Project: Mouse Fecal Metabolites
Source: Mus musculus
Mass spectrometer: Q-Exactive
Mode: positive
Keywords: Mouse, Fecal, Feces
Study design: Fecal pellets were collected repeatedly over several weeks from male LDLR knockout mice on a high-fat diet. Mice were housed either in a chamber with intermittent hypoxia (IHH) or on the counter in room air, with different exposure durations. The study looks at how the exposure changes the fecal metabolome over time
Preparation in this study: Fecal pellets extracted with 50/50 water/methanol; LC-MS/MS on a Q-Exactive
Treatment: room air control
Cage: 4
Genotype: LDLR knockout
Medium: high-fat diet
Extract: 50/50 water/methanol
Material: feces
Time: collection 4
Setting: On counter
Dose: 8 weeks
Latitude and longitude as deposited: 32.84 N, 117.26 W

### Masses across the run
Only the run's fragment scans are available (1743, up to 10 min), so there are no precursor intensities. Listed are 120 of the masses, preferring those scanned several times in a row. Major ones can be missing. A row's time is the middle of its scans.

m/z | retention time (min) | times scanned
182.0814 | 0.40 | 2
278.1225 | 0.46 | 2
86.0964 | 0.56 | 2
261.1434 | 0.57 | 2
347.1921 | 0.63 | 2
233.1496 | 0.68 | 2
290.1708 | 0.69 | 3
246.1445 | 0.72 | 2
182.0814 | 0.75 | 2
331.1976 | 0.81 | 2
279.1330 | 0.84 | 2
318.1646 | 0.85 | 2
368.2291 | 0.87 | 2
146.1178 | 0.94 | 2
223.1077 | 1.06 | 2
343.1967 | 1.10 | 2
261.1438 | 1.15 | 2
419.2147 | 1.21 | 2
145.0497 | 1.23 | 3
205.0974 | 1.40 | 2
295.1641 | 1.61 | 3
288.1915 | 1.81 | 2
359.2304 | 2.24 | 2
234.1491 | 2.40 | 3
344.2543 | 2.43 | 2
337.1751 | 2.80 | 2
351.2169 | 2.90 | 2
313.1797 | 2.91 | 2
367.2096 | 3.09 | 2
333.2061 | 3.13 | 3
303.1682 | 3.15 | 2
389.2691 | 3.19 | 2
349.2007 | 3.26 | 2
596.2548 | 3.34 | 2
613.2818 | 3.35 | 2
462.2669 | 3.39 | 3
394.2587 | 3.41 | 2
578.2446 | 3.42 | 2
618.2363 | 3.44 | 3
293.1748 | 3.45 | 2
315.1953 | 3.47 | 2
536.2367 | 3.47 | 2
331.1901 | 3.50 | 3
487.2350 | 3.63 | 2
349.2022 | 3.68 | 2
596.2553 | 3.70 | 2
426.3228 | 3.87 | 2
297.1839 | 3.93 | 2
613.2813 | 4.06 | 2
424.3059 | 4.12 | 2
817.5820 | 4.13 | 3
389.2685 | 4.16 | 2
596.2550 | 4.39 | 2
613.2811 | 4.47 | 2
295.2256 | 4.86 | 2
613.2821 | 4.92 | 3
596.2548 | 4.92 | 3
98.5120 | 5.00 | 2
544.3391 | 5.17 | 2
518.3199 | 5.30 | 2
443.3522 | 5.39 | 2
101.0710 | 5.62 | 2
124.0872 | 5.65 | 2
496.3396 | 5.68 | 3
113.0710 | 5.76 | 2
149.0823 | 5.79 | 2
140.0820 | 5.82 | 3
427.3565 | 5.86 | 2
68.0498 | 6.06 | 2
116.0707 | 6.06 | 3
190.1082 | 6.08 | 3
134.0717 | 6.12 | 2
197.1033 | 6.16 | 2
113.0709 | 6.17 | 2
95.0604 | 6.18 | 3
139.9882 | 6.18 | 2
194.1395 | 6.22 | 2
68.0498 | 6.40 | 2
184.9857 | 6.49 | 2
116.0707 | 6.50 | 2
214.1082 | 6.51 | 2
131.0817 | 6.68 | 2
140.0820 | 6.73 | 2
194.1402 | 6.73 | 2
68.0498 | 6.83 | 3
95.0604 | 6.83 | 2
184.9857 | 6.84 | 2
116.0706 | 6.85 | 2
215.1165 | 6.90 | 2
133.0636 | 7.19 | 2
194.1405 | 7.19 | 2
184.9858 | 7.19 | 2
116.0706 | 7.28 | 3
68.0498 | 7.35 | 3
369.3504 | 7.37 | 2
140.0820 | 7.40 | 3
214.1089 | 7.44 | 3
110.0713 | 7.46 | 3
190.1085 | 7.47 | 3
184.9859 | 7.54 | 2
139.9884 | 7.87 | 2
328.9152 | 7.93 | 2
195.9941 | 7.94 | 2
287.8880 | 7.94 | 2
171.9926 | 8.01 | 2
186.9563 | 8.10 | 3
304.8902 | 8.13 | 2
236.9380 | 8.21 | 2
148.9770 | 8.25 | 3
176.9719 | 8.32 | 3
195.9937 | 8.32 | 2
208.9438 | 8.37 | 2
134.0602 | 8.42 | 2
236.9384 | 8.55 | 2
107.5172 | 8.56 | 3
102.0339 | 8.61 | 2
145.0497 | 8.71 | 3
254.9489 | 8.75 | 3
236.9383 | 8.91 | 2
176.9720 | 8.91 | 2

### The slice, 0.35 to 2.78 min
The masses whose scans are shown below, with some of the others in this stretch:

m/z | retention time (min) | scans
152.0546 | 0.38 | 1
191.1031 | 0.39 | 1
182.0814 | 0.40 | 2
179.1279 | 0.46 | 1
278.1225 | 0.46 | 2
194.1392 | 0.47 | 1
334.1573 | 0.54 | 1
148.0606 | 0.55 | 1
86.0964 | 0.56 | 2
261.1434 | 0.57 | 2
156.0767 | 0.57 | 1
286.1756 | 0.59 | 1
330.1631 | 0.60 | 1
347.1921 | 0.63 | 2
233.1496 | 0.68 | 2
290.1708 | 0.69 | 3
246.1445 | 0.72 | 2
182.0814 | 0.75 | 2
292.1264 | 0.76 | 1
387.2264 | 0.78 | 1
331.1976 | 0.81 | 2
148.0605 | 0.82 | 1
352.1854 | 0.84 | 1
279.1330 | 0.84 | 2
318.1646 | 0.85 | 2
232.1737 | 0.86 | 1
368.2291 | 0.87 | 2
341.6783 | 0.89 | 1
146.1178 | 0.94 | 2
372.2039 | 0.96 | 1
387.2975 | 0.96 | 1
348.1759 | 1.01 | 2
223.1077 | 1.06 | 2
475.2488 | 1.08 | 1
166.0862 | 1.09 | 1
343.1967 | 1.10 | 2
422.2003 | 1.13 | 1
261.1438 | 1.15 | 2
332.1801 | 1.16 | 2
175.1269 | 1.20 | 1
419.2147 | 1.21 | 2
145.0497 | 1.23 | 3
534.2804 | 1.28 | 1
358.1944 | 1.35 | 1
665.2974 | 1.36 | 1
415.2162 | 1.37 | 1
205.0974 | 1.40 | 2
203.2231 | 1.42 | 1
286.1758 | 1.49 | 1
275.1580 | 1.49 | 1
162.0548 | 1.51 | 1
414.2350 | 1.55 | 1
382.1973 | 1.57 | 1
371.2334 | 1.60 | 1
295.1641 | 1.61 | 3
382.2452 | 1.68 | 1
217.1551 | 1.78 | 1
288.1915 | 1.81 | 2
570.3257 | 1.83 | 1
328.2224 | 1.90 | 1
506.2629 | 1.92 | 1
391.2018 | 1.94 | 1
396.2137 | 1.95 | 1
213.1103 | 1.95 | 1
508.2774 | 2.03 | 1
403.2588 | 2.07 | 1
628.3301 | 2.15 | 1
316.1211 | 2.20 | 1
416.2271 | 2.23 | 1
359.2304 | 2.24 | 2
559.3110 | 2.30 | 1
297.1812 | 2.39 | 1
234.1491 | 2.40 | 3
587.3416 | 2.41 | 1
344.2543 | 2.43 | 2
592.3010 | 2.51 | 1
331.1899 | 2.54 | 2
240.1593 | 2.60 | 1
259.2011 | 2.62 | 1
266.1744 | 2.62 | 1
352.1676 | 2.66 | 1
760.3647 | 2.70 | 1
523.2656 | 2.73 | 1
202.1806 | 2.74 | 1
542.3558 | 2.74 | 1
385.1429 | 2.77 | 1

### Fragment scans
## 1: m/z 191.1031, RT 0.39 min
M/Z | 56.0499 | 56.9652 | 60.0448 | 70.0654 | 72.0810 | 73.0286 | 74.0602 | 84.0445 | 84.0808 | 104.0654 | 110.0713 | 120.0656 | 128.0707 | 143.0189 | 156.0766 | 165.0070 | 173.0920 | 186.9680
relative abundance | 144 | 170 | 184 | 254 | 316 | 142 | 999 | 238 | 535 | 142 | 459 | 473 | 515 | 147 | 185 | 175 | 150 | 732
Ion C7H15N2O4+, likely [M+H]+ of C7H14N2O4; structure open.
Candidates for C7H14N2O4 [M+H]+, with the chance of each: alanyl-threonine, CC(N)C(=O)NC(C(=O)O)C(C)O: 34%; not listed: 66%
Peak formulas, by exact mass: 173.0920 C7H13N2O3+; 128.0707 C6H10NO2+; 120.0656 C4H10NO3+; 84.0808 C5H10N+; 84.0445 C4H6NO+; 74.0602 C3H8NO+; 73.0286 C3H5O2+; 72.0810 C4H10N+; 70.0654 C4H8N+; 60.0448 C2H6NO+; 56.0499 C3H6N+

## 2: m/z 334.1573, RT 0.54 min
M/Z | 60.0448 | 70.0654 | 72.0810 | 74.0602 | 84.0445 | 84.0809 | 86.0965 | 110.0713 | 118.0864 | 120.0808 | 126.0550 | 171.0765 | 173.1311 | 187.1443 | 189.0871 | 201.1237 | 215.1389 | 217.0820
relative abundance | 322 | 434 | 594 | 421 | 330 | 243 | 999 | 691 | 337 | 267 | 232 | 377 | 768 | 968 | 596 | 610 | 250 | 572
Small ions: 120.0808 C8H10N+, 118.0864 C5H12NO2+, 86.0965 C5H12N+, 84.0809 C5H10N+, 84.0445 C4H6NO+, 74.0602 C3H8NO+, 72.0810 C4H10N+, 70.0654 C4H8N+, 60.0448 C2H6NO+. Possible markers: 120.0808 (phenylalanine immonium), 86.0965 (leucine or isoleucine immonium), 84.0809 (lysine or pipecolate immonium).

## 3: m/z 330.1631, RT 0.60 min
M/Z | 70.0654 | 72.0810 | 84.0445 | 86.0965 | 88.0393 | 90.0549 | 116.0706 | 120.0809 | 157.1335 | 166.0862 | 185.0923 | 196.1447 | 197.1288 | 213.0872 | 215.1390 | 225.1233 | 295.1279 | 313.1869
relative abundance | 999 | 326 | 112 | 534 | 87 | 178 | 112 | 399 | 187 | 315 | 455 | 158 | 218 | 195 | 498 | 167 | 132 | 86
Formula candidates: C12H25N3NaO6+ 0.09. Neutral losses: H2O + NH3 to 295.1279. Small ions: 120.0809 C8H10N+, 116.0706 C5H10NO2+, 90.0549 C3H8NO2+, 88.0393 C3H6NO2+, 86.0965 C5H12N+, 84.0445 C4H6NO+, 72.0810 C4H10N+, 70.0654 C4H8N+. Possible markers: 120.0809 (phenylalanine immonium), 86.0965 (leucine or isoleucine immonium), 70.0654 (proline immonium).

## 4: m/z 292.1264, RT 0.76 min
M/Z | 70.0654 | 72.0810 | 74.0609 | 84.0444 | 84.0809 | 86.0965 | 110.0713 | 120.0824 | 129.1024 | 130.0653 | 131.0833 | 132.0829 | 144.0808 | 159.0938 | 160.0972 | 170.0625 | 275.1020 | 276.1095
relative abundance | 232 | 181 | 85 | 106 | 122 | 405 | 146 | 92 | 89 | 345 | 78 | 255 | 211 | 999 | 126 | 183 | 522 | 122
Ion formula C14H18N3O4+; adduct and structure open.
Peak formulas, by exact mass: 276.1095 C14H16N2O4+•; 275.1020 C14H15N2O4+; 144.0808 C10H10N+; 130.0653 C9H8N+; 129.1024 C6H13N2O+; 110.0713 C5H8N3+; 86.0965 C5H12N+; 84.0809 C5H10N+; 84.0444 C4H6NO+; 74.0609 C3H8NO+; 72.0810 C4H10N+; 70.0654 C4H8N+

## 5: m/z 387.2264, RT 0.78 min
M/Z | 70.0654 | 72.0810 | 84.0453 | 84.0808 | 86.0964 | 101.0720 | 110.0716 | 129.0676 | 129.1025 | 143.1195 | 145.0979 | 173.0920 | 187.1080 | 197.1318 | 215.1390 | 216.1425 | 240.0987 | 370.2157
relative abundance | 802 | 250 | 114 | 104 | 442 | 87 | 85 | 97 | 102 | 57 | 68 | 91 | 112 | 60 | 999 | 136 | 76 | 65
Ion C17H31N4O6+, likely [M+H]+ of C17H30N4O6; structure open. Class: Polypeptides.
Peak formulas, by exact mass: 240.0987 C10H14N3O4+; 215.1390 C10H19N2O3+; 197.1318 C15H17+; 187.1080 C8H15N2O3+; 173.0920 C7H13N2O3+; 145.0979 C6H13N2O2+; 129.1025 C6H13N2O+; 110.0716 C5H8N3+; 101.0720 C4H9N2O+; 86.0964 C5H12N+; 84.0808 C5H10N+; 84.0453 C4H6NO+; 72.0810 C4H10N+; 70.0654 C4H8N+

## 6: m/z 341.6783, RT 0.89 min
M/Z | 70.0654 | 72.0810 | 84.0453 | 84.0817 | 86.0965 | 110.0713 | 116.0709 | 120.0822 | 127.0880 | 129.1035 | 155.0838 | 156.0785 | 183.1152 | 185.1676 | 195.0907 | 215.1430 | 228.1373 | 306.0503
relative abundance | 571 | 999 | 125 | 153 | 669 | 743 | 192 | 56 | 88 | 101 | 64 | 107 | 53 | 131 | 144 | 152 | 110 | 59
Small ions: 129.1035 C6H13N2O+, 116.0709 C5H10NO2+, 86.0965 C5H12N+, 84.0817 C5H10N+, 84.0453 C4H6NO+, 72.0810 C4H10N+, 70.0654 C4H8N+. Possible markers: 86.0965 (leucine or isoleucine immonium), 84.0817 (lysine or pipecolate immonium), 70.0654 (proline immonium).

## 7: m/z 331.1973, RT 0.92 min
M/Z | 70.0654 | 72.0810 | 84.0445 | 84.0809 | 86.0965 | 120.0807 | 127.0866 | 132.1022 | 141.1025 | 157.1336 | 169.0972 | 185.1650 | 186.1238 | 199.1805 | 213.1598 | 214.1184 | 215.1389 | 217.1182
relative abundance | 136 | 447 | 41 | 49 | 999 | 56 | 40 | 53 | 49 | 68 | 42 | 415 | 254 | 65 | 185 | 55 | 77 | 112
Ion C14H27N4O5+, likely [M+H]+ of C14H26N4O5; structure open.
Peak formulas, by exact mass: 217.1182 C9H17N2O4+; 215.1389 C10H19N2O3+; 214.1184 C9H16N3O3+; 213.1598 C11H21N2O2+; 199.1805 C11H23N2O+; 186.1238 C8H16N3O2+; 185.1650 C10H21N2O+; 169.0972 C8H13N2O2+; 157.1336 C8H17N2O+; 141.1025 C7H13N2O+; 132.1022 C6H14NO2+; 120.0807 C8H10N+; 86.0965 C5H12N+; 84.0809 C5H10N+; 84.0445 C4H6NO+; 72.0810 C4H10N+; 70.0654 C4H8N+

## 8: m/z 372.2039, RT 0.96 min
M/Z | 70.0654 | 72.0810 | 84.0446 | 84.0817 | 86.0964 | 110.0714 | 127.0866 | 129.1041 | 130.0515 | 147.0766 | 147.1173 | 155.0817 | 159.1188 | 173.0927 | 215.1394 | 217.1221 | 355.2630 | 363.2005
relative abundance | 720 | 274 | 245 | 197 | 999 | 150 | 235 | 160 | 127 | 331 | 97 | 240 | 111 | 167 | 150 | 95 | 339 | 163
Small ions: 147.1173 C11H15+, 86.0964 C5H12N+, 84.0817 C5H10N+, 84.0446 C4H6NO+, 72.0810 C4H10N+, 70.0654 C4H8N+. Possible markers: 86.0964 (leucine or isoleucine immonium), 84.0817 (lysine or pipecolate immonium), 84.0446 (glutamate or glutamine fragment).

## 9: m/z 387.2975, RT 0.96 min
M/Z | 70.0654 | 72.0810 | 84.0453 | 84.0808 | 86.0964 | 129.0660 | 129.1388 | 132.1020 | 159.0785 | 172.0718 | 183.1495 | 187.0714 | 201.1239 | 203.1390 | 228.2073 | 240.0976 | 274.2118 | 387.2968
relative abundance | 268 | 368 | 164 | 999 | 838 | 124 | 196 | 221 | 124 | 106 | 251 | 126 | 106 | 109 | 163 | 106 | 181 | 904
Ion C19H39N4O4+, likely [M+H]+ of C19H38N4O4; structure open.
Peak formulas, by exact mass: 387.2968 C19H39N4O4+ precursor; 274.2118 C13H28N3O3+; 228.2073 C12H26N3O+; 203.1390 C9H19N2O3+; 201.1239 C9H17N2O3+; 187.0714 C7H11N2O4+; 183.1495 C10H19N2O+; 172.0718 C6H10N3O3+; 159.0785 C9H9N3+•; 132.1020 C6H14NO2+; 129.1388 C7H17N2+; 129.0660 C5H9N2O2+; 86.0964 C5H12N+; 84.0808 C5H10N+; 84.0453 C4H6NO+; 72.0810 C4H10N+; 70.0654 C4H8N+

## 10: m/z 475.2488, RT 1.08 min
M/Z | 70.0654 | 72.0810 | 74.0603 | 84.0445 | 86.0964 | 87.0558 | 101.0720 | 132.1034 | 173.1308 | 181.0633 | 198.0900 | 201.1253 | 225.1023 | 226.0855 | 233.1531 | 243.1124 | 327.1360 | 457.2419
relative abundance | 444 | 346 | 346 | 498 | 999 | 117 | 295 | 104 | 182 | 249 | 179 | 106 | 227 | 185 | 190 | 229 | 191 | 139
Ion C19H35N6O8+, likely [M+H]+ of C19H34N6O8; structure open.
Candidates for C19H34N6O8 [M+H]+, with the chance of each: CC(C)CC(NC(=O)C(NC(=O)C(CC(N)=O)NC(=O)C(N)CCC(N)=O)C(C)O)C(=O)O (in silico): 9%; CCC(C)C(NC(=O)C(NC(=O)C(CC(N)=O)NC(=O)C(N)CCC(N)=O)C(C)O)C(=O)O (in silico): 4%; not listed: 87%
Peak formulas, by exact mass: 457.2419 C19H33N6O7+; 243.1124 C14H15N2O2+; 233.1531 C15H21O2+; 226.0855 C14H12NO2+; 225.1023 C14H13N2O+; 201.1253 C12H15N3+•; 181.0633 C11H7N3+•; 101.0720 C4H9N2O+; 87.0558 C3H7N2O+; 86.0964 C5H12N+; 84.0445 C4H6NO+; 74.0603 C3H8NO+; 72.0810 C4H10N+; 70.0654 C4H8N+

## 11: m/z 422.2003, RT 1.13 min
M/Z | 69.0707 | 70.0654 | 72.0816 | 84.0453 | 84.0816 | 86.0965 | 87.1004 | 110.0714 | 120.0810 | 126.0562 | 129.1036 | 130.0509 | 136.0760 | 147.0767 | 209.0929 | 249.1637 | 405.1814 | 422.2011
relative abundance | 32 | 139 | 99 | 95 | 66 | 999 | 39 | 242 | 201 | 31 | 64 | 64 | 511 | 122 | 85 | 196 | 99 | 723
Small ions: 120.0810 C8H10N+, 86.0965 C5H12N+, 84.0816 C5H10N+, 84.0453 C4H6NO+, 72.0816 C4H10N+, 70.0654 C4H8N+. Possible markers: 120.0810 (phenylalanine immonium), 86.0965 (leucine or isoleucine immonium).

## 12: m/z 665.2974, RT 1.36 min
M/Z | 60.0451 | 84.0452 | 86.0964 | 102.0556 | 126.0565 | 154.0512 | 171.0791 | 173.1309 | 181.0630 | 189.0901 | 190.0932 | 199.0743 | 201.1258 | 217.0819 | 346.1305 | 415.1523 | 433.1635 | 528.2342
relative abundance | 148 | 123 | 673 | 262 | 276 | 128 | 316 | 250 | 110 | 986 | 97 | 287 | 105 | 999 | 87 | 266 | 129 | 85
Ion C26H45N6O14+, likely [M+H]+ of C26H44N6O14; structure open.
Peak formulas, by exact mass: 433.1635 C14H29N2O13+; 201.1258 C12H15N3+•; 189.0901 C12H13O2+; 181.0630 C11H7N3+•; 171.0791 C10H9N3+•; 102.0556 C4H8NO2+; 86.0964 C5H12N+; 84.0452 C4H6NO+; 60.0451 C2H6NO+

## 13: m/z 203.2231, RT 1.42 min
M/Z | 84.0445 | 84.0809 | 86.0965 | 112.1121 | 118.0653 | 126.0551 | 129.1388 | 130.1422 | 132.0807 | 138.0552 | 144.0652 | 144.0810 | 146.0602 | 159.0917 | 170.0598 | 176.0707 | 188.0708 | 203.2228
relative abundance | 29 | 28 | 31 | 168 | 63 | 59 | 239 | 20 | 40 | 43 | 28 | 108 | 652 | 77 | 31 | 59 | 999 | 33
Ion formula C10H27N4+; adduct and structure open. Some main peaks are unassigned, so the spectrum may be mixed.

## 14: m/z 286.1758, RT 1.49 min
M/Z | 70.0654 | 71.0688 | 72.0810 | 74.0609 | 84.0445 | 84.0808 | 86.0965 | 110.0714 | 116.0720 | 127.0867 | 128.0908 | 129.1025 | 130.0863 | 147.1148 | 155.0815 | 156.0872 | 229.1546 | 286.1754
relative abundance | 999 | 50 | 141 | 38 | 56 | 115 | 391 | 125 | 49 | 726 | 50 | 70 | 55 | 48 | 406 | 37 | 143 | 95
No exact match. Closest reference: diprotin A, CCC(C)C(N)C(=O)N1CCCC1C(=O)NC(C(=O)O)C(C)CC ([M+H]+ 342.2387), shifted by -56.0626 (-C4H8). That gives C13H23N3O4 ([M+H]+). The scaffold is a hypothesis.
Peak formulas, by exact mass: 286.1754 C13H24N3O4+ precursor; 229.1546 C11H21N2O3+; 155.0815 C7H11N2O2+; 129.1025 C6H13N2O+; 127.0867 C6H11N2O+; 86.0965 C5H12N+; 84.0808 C5H10N+; 84.0445 C4H6NO+; 72.0810 C4H10N+; 70.0654 C4H8N+

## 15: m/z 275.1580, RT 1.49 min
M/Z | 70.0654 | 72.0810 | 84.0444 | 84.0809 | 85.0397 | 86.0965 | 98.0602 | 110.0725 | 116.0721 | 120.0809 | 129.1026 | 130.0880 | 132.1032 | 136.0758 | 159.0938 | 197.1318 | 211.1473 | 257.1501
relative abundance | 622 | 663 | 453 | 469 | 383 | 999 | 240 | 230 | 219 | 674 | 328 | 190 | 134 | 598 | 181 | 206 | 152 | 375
Ion C12H23N2O5+, likely [M+H]+ of C12H22N2O5; structure open.
Peak formulas, by exact mass: 257.1501 C12H21N2O4+; 136.0758 C8H10NO+; 129.1026 C6H13N2O+; 120.0809 C8H10N+; 98.0602 C5H8NO+; 86.0965 C5H12N+; 85.0397 C3H5N2O+; 84.0809 C5H10N+; 84.0444 C4H6NO+; 72.0810 C4H10N+; 70.0654 C4H8N+

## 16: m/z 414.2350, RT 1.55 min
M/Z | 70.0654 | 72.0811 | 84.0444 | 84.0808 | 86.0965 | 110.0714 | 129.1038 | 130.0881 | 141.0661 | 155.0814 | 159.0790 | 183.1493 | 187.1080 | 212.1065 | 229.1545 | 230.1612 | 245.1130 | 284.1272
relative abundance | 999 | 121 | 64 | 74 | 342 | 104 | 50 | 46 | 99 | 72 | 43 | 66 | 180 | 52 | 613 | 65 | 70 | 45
Ion C18H32N5O6+, likely [M+H]+ of C18H31N5O6; structure open.
Peak formulas, by exact mass: 245.1130 C10H17N2O5+; 230.1612 C9H20N5O2+; 229.1545 C11H21N2O3+; 212.1065 C14H14NO+; 187.1080 C8H15N2O3+; 183.1493 C10H19N2O+; 155.0814 C7H11N2O2+; 141.0661 C6H9N2O2+; 110.0714 C5H8N3+; 86.0965 C5H12N+; 84.0808 C5H10N+; 84.0444 C4H6NO+; 72.0811 C4H10N+; 70.0654 C4H8N+

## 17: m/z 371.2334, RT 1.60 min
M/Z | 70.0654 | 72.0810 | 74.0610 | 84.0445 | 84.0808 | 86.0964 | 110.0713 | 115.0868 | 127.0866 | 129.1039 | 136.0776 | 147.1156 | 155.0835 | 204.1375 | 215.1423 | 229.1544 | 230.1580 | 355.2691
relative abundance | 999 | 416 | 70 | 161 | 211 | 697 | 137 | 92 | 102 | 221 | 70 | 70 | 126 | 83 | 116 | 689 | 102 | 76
Formula candidates: C22H31N2O3+ 0.42. Small ions: 115.0868 C5H11N2O+, 86.0964 C5H12N+, 84.0808 C5H10N+, 84.0445 C4H6NO+, 74.0610 C3H8NO+, 72.0810 C4H10N+, 70.0654 C4H8N+. Possible markers: 86.0964 (leucine or isoleucine immonium), 84.0808 (lysine or pipecolate immonium), 84.0445 (glutamate or glutamine fragment).

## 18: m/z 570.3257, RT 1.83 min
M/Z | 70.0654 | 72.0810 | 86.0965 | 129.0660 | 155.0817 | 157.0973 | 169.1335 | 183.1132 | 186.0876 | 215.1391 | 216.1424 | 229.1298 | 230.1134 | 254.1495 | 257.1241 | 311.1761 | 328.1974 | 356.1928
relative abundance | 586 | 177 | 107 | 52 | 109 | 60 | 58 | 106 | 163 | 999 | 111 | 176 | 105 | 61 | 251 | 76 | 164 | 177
Ion C25H44N7O8+, likely [M+H]+ of C25H43N7O8; structure open.
Candidates for C25H43N7O8 [M+H]+, with the chance of each: CC(N)C(=O)NCC(=O)NCC(=O)NC(C)C(=O)NC(C(=O)N1CCCC1C(=O)NC(C(=O)O)C(C)C)C(C)C (in silico): 7%; CC(NC(=O)CN)C(=O)NCC(=O)NC(C)C(=O)NC(C(=O)N1CCCC1C(=O)NC(C(=O)O)C(C)C)C(C)C (in silico): 3%; not listed: 90%
Peak formulas, by exact mass: 356.1928 C15H26N5O5+; 311.1761 C19H23N2O2+; 254.1495 C12H20N3O3+; 229.1298 C9H17N4O3+; 215.1391 C10H19N2O3+; 186.0876 C7H12N3O3+; 183.1132 C9H15N2O2+; 169.1335 C9H17N2O+; 157.0973 C7H13N2O2+; 155.0817 C7H11N2O2+; 129.0660 C5H9N2O2+; 86.0965 C5H12N+; 72.0810 C4H10N+; 70.0654 C4H8N+

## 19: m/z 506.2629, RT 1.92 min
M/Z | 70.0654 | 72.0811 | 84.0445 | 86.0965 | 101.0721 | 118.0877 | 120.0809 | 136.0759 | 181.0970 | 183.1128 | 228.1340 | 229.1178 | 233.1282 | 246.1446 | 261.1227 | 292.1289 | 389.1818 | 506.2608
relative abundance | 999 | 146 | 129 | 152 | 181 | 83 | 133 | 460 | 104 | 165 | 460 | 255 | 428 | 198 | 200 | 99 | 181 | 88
Ion C24H36N5O7+, likely [M+H]+ of C24H35N5O7; structure open.
Candidates for C24H35N5O7 [M+H]+, with the chance of each: CC(C)C(NC(=O)C(CCC(N)=O)NC(=O)C(Cc1ccc(O)cc1)NC(=O)C1CCCN1)C(=O)O (in silico): 22%; not listed: 78%
Peak formulas, by exact mass: 506.2608 C24H36N5O7+ precursor; 389.1818 C19H25N4O5+; 292.1289 C14H18N3O4+; 261.1227 C14H17N2O3+; 246.1446 C10H20N3O4+; 233.1282 C13H17N2O2+; 229.1178 C10H17N2O4+; 228.1340 C10H18N3O3+; 183.1128 C9H15N2O2+; 181.0970 C9H13N2O2+; 136.0759 C8H10NO+; 120.0809 C8H10N+; 101.0721 C4H9N2O+; 86.0965 C5H12N+; 84.0445 C4H6NO+; 72.0811 C4H10N+; 70.0654 C4H8N+

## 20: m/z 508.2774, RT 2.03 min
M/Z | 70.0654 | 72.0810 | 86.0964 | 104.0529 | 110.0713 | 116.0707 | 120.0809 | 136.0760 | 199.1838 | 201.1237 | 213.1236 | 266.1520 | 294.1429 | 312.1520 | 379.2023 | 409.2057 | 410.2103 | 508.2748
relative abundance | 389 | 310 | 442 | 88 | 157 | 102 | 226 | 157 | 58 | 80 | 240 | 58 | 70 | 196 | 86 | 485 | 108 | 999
Small ions: 120.0809 C8H10N+, 116.0707 C5H10NO2+, 86.0964 C5H12N+, 72.0810 C4H10N+, 70.0654 C4H8N+. Possible markers: 120.0809 (phenylalanine immonium), 86.0964 (leucine or isoleucine immonium), 70.0654 (proline immonium).

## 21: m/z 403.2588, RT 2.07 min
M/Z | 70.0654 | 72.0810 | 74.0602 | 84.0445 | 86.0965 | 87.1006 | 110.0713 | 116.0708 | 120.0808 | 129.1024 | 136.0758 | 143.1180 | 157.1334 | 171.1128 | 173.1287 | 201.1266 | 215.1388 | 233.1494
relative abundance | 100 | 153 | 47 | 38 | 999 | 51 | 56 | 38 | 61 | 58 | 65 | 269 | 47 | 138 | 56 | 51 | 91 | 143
Ion C18H35N4O6+, likely [M+H]+ of C18H34N4O6; structure open. Class: Polypeptides.
Peak formulas, by exact mass: 233.1494 C10H21N2O4+; 215.1388 C10H19N2O3+; 201.1266 C14H17O+; 173.1287 C8H17N2O2+; 171.1128 C8H15N2O2+; 157.1334 C8H17N2O+; 143.1180 C7H15N2O+; 136.0758 C8H10NO+; 129.1024 C6H13N2O+; 120.0808 C8H10N+; 110.0713 C5H8N3+; 86.0965 C5H12N+; 74.0602 C3H8NO+; 72.0810 C4H10N+; 70.0654 C4H8N+

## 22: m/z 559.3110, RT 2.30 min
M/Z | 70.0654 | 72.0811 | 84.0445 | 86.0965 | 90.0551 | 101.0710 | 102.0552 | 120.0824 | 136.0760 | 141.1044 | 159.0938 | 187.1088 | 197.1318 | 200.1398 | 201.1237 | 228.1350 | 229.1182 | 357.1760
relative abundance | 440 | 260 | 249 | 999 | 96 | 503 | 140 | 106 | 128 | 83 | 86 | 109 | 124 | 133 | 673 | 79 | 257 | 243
Ion C24H43N6O9+, likely [M+H]+ of C24H42N6O9; structure open.
Candidates for C24H42N6O9 [M+H]+, with the chance of each: CC(C)CC(NC(=O)C(N)CC(=O)O)C(=O)NC(CCC(N)=O)C(=O)NC(CC(C)C)C(=O)NC(C)C(=O)O (in silico): 10%; not listed: 90%
Peak formulas, by exact mass: 357.1760 C15H25N4O6+; 228.1350 C10H18N3O3+; 201.1237 C9H17N2O3+; 200.1398 C9H18N3O2+; 197.1318 C15H17+; 187.1088 C8H15N2O3+; 136.0760 C8H10NO+; 102.0552 C4H8NO2+; 101.0710 C4H9N2O+; 90.0551 C3H8NO2+; 86.0965 C5H12N+; 84.0445 C4H6NO+; 72.0811 C4H10N+; 70.0654 C4H8N+

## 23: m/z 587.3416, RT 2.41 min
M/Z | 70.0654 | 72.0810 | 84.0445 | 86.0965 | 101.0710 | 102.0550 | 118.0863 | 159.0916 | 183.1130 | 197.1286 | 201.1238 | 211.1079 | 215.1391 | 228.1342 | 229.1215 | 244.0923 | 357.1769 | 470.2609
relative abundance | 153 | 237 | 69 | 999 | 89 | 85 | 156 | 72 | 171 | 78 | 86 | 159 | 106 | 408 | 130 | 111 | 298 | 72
Ion C26H47N6O9+, likely [M+H]+ of C26H46N6O9; structure open.
Peak formulas, by exact mass: 470.2609 C21H36N5O7+; 357.1769 C15H25N4O6+; 244.0923 C9H14N3O5+; 229.1215 C15H17O2+; 228.1342 C10H18N3O3+; 215.1391 C10H19N2O3+; 211.1079 C10H15N2O3+; 201.1238 C9H17N2O3+; 197.1286 C10H17N2O2+; 183.1130 C9H15N2O2+; 159.0916 C10H11N2+; 118.0863 C5H12NO2+; 102.0550 C4H8NO2+; 101.0710 C4H9N2O+; 86.0965 C5H12N+; 84.0445 C4H6NO+; 72.0810 C4H10N+; 70.0654 C4H8N+

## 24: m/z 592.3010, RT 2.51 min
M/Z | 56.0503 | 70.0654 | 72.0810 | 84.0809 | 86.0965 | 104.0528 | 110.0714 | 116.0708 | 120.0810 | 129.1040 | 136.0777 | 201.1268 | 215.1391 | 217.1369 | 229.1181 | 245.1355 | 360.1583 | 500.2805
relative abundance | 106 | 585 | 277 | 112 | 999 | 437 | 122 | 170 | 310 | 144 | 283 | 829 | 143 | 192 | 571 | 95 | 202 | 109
Small ions: 120.0810 C8H10N+, 116.0708 C5H10NO2+, 86.0965 C5H12N+, 84.0809 C5H10N+, 72.0810 C4H10N+, 70.0654 C4H8N+, 56.0503 C3H6N+. Possible markers: 120.0810 (phenylalanine immonium), 86.0965 (leucine or isoleucine immonium), 70.0654 (proline immonium).

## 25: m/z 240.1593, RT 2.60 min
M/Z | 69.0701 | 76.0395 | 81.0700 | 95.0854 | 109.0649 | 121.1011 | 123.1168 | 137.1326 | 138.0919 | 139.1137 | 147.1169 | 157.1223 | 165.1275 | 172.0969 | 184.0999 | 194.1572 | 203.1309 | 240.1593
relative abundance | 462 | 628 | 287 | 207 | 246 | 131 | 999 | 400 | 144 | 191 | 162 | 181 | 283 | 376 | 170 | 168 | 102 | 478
Ion C13H22NO3+, likely [M+H]+ of C13H21NO3; structure open.
Candidates for C13H21NO3 [M+H]+, with the chance of each: CC(C)=CCCC(C)=CCC(=O)NCC(=O)O (in silico): 10%; C=C(C)C(CC=C(C)C)CC(=O)NCC(=O)O (in silico): 4%; not listed: 86%
Peak formulas, by exact mass: 240.1593 C13H22NO3+ precursor; 203.1309 C13H17NO+•; 172.0969 C8H14NO3+; 165.1275 C11H17O+; 157.1223 C9H17O2+; 147.1169 C11H15+; 138.0919 C8H12NO+; 137.1326 C10H17+; 123.1168 C9H15+; 121.1011 C9H13+; 109.0649 C7H9O+; 95.0854 C7H11+; 81.0700 C6H9+; 76.0395 C2H6NO2+; 69.0701 C5H9+

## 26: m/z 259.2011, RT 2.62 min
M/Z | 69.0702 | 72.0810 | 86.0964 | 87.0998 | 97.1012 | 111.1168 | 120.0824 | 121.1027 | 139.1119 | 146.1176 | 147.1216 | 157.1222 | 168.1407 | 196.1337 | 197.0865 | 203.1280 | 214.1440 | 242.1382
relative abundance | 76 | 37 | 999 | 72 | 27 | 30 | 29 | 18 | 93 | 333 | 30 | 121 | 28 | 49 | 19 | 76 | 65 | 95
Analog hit: H-Leu-Ile-OH | CCC(C)C(NC(=O)C(N)CC(C)C)C(=O)O | [M+H]+ | delta +14.0157 | +CH2. That gives C13H26N2O3 ([M+H]+). The scaffold is a hypothesis.
Peak formulas, by exact mass: 146.1176 C7H16NO2+; 86.0964 C5H12N+; 72.0810 C4H10N+; 69.0702 C5H9+

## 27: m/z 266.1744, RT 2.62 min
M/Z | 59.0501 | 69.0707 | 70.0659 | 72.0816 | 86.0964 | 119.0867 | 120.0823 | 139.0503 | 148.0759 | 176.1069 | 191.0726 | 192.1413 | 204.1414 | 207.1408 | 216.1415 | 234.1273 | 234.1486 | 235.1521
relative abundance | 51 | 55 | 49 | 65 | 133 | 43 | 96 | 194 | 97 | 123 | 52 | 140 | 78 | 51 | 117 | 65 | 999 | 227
Ion C15H24NO3+, likely [M+H]+ of C15H23NO3; structure open.
Peak formulas, by exact mass: 234.1486 C14H20NO2+; 176.1069 C11H14NO+; 148.0759 C9H10NO+; 119.0867 C9H11+; 86.0964 C5H12N+; 72.0816 C4H10N+; 70.0659 C4H8N+; 69.0707 C5H9+; 59.0501 C3H7O+

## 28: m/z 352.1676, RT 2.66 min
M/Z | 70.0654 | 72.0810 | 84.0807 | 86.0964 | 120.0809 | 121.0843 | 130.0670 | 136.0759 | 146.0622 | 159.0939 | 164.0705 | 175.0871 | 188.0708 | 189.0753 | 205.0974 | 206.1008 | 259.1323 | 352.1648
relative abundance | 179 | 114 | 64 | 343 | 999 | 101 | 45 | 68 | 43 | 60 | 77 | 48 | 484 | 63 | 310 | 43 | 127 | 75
Formula C20H21N3O3, ion [M+H]+. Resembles H-phe-trp-oh (NC(Cc1ccccc1)C(=O)NC(Cc1c[nH]c2ccccc12)C(=O)O) but not peak for peak; possibly an isomer.
Peak formulas, by exact mass: 352.1648 C20H22N3O3+ precursor; 205.0974 C11H13N2O2+; 188.0708 C11H10NO2+; 175.0871 C10H11N2O+; 120.0809 C8H10N+; 86.0964 C5H12N+; 84.0807 C5H10N+; 72.0810 C4H10N+; 70.0654 C4H8N+

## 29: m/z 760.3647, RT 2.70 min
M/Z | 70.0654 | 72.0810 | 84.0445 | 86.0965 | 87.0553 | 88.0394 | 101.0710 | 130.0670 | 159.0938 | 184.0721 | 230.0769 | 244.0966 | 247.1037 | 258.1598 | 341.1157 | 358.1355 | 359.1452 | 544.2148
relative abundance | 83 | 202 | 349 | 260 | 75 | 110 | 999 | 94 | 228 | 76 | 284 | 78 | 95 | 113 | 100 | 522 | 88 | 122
Ion C34H50N9O11+, likely [M+H]+ of C34H49N9O11; structure open.
Candidates for C34H49N9O11 [M+H]+, with the chance of each: CC(C)C(NC(=O)C(NC(=O)C(Cc1c[nH]c2ccccc12)NC(=O)C(CCC(N)=O)NC(=O)C(CC(=O)O)NC(=O)C(N)CC(N)=O)C(C)C)C(=O)O (in silico): 20%; not listed: 80%
Peak formulas, by exact mass: 258.1598 C15H20N3O+; 244.0966 C14H14NO3+; 101.0710 C4H9N2O+; 88.0394 C3H6NO2+; 87.0553 C3H7N2O+; 86.0965 C5H12N+; 84.0445 C4H6NO+; 72.0810 C4H10N+; 70.0654 C4H8N+

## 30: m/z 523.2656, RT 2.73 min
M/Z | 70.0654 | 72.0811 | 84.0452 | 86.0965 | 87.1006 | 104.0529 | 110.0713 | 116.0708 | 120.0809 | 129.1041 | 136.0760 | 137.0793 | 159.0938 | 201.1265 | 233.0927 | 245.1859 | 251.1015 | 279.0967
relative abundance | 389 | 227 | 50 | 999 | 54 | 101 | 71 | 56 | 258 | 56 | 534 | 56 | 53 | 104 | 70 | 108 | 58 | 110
Small ions: 120.0809 C8H10N+, 116.0708 C5H10NO2+, 86.0965 C5H12N+, 72.0811 C4H10N+, 70.0654 C4H8N+. Possible markers: 120.0809 (phenylalanine immonium), 86.0965 (leucine or isoleucine immonium), 70.0654 (proline immonium).

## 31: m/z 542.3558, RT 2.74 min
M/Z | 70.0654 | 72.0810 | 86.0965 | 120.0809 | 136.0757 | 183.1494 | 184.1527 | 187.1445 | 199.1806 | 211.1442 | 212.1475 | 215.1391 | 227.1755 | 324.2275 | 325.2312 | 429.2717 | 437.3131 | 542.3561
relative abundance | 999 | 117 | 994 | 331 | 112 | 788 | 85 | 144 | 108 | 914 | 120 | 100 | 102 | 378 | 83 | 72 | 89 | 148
Tentatively CCC(C)C(NC(=O)C(N)CC(C)C)C(=O)NC(C(=O)NC(C(=O)N1CCCC1C(=O)O)C(C)O)C(C)C or a related isomer (C26H47N5O7, [M+H]+).
Peak formulas, by exact mass: 542.3561 C26H48N5O7+ precursor; 437.3131 C23H41N4O4+; 324.2275 C17H30N3O3+; 227.1755 C12H23N2O2+; 215.1391 C10H19N2O3+; 211.1442 C11H19N2O2+; 199.1806 C11H23N2O+; 187.1445 C9H19N2O2+; 183.1494 C10H19N2O+; 136.0757 C8H10NO+; 120.0809 C8H10N+; 86.0965 C5H12N+; 72.0810 C4H10N+; 70.0654 C4H8N+

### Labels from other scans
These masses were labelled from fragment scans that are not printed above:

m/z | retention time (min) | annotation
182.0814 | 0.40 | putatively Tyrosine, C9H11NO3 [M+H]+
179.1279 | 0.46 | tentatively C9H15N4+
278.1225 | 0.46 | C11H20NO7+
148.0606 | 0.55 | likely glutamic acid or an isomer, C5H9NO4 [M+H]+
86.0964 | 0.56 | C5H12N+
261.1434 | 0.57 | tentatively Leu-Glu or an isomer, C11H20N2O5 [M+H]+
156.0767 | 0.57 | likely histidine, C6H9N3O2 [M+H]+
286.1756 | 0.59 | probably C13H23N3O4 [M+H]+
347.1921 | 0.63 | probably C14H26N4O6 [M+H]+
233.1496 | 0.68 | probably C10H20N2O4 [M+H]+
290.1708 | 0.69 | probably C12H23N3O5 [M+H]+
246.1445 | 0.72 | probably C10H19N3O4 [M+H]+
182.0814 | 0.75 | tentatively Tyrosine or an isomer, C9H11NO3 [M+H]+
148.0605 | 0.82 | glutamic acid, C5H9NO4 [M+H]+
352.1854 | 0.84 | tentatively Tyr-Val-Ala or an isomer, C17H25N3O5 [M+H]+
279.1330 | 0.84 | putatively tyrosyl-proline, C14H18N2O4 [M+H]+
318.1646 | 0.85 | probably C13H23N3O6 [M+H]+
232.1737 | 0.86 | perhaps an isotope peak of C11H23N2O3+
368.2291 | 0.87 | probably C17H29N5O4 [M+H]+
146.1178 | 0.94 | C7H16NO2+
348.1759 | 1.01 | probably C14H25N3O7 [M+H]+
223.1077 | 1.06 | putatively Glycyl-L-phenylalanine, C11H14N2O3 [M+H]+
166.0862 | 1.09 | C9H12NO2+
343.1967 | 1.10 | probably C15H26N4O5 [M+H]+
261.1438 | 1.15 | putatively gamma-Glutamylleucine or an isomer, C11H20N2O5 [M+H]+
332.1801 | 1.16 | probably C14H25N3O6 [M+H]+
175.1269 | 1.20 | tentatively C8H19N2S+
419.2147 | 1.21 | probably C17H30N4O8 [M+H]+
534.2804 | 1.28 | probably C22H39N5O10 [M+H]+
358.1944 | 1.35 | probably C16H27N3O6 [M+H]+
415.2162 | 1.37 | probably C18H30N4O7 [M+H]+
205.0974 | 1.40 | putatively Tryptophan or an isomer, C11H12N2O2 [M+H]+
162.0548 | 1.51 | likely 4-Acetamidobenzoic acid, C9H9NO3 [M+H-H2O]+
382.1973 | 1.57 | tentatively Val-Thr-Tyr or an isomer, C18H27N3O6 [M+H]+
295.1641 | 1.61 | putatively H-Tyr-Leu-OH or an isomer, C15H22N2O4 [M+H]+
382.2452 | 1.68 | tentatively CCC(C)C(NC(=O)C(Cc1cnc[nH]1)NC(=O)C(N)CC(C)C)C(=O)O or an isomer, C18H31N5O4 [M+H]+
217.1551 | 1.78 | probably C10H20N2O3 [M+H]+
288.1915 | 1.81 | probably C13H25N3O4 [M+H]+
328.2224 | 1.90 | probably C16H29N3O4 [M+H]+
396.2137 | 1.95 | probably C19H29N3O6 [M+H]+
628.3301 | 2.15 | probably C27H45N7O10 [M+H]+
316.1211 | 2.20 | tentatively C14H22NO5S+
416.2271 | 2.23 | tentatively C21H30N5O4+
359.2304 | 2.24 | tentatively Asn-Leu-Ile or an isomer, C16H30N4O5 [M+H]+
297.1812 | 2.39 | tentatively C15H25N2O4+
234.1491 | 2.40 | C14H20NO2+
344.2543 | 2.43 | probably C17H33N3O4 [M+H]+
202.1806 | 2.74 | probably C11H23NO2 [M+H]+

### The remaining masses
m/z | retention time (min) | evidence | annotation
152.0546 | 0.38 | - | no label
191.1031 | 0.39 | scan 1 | probably C7H14N2O4 [M+H]+
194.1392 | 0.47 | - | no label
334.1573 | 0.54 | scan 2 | no label
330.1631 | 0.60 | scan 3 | no label
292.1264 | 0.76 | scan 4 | C14H18N3O4+
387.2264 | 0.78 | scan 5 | probably C17H30N4O6 [M+H]+
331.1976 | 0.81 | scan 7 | probably C14H26N4O5 [M+H]+
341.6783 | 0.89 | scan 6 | no label
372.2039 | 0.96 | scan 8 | no label
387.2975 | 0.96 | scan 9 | probably C19H38N4O4 [M+H]+
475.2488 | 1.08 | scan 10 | probably C19H34N6O8 [M+H]+
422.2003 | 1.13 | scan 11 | no label
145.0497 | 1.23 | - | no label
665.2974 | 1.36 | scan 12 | probably C26H44N6O14 [M+H]+
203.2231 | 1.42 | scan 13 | probably C10H27N4+ (the spectrum may be mixed)
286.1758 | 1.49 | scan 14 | probably C13H23N3O4 [M+H]+
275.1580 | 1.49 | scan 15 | probably C12H22N2O5 [M+H]+
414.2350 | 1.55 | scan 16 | probably C18H31N5O6 [M+H]+
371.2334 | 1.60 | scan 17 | no label
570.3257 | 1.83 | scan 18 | probably C25H43N7O8 [M+H]+
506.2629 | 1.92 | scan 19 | probably C24H35N5O7 [M+H]+
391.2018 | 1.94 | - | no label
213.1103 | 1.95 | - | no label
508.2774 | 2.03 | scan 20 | no label
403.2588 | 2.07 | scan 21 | probably C18H34N4O6 [M+H]+
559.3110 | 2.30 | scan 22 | probably C24H42N6O9 [M+H]+
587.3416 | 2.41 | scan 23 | probably C26H46N6O9 [M+H]+
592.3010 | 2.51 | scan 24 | no label
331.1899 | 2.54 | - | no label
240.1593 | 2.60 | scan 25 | probably C13H21NO3 [M+H]+
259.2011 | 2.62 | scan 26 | probably C13H26N2O3 [M+H]+
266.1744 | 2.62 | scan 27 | probably C15H23NO3 [M+H]+
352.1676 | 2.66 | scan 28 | tentatively H-phe-trp-oh or an isomer, C20H21N3O3 [M+H]+
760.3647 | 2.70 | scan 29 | probably C34H49N9O11 [M+H]+
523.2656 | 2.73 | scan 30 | no label
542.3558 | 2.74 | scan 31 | tentatively CCC(C)C(NC(=O)C(N)CC(C)C)C(=O)NC(C(=O)NC(C(=O)N1CCCC1C(=O)O)C(C)O)C(C)C or an isomer, C26H47N5O7 [M+H]+
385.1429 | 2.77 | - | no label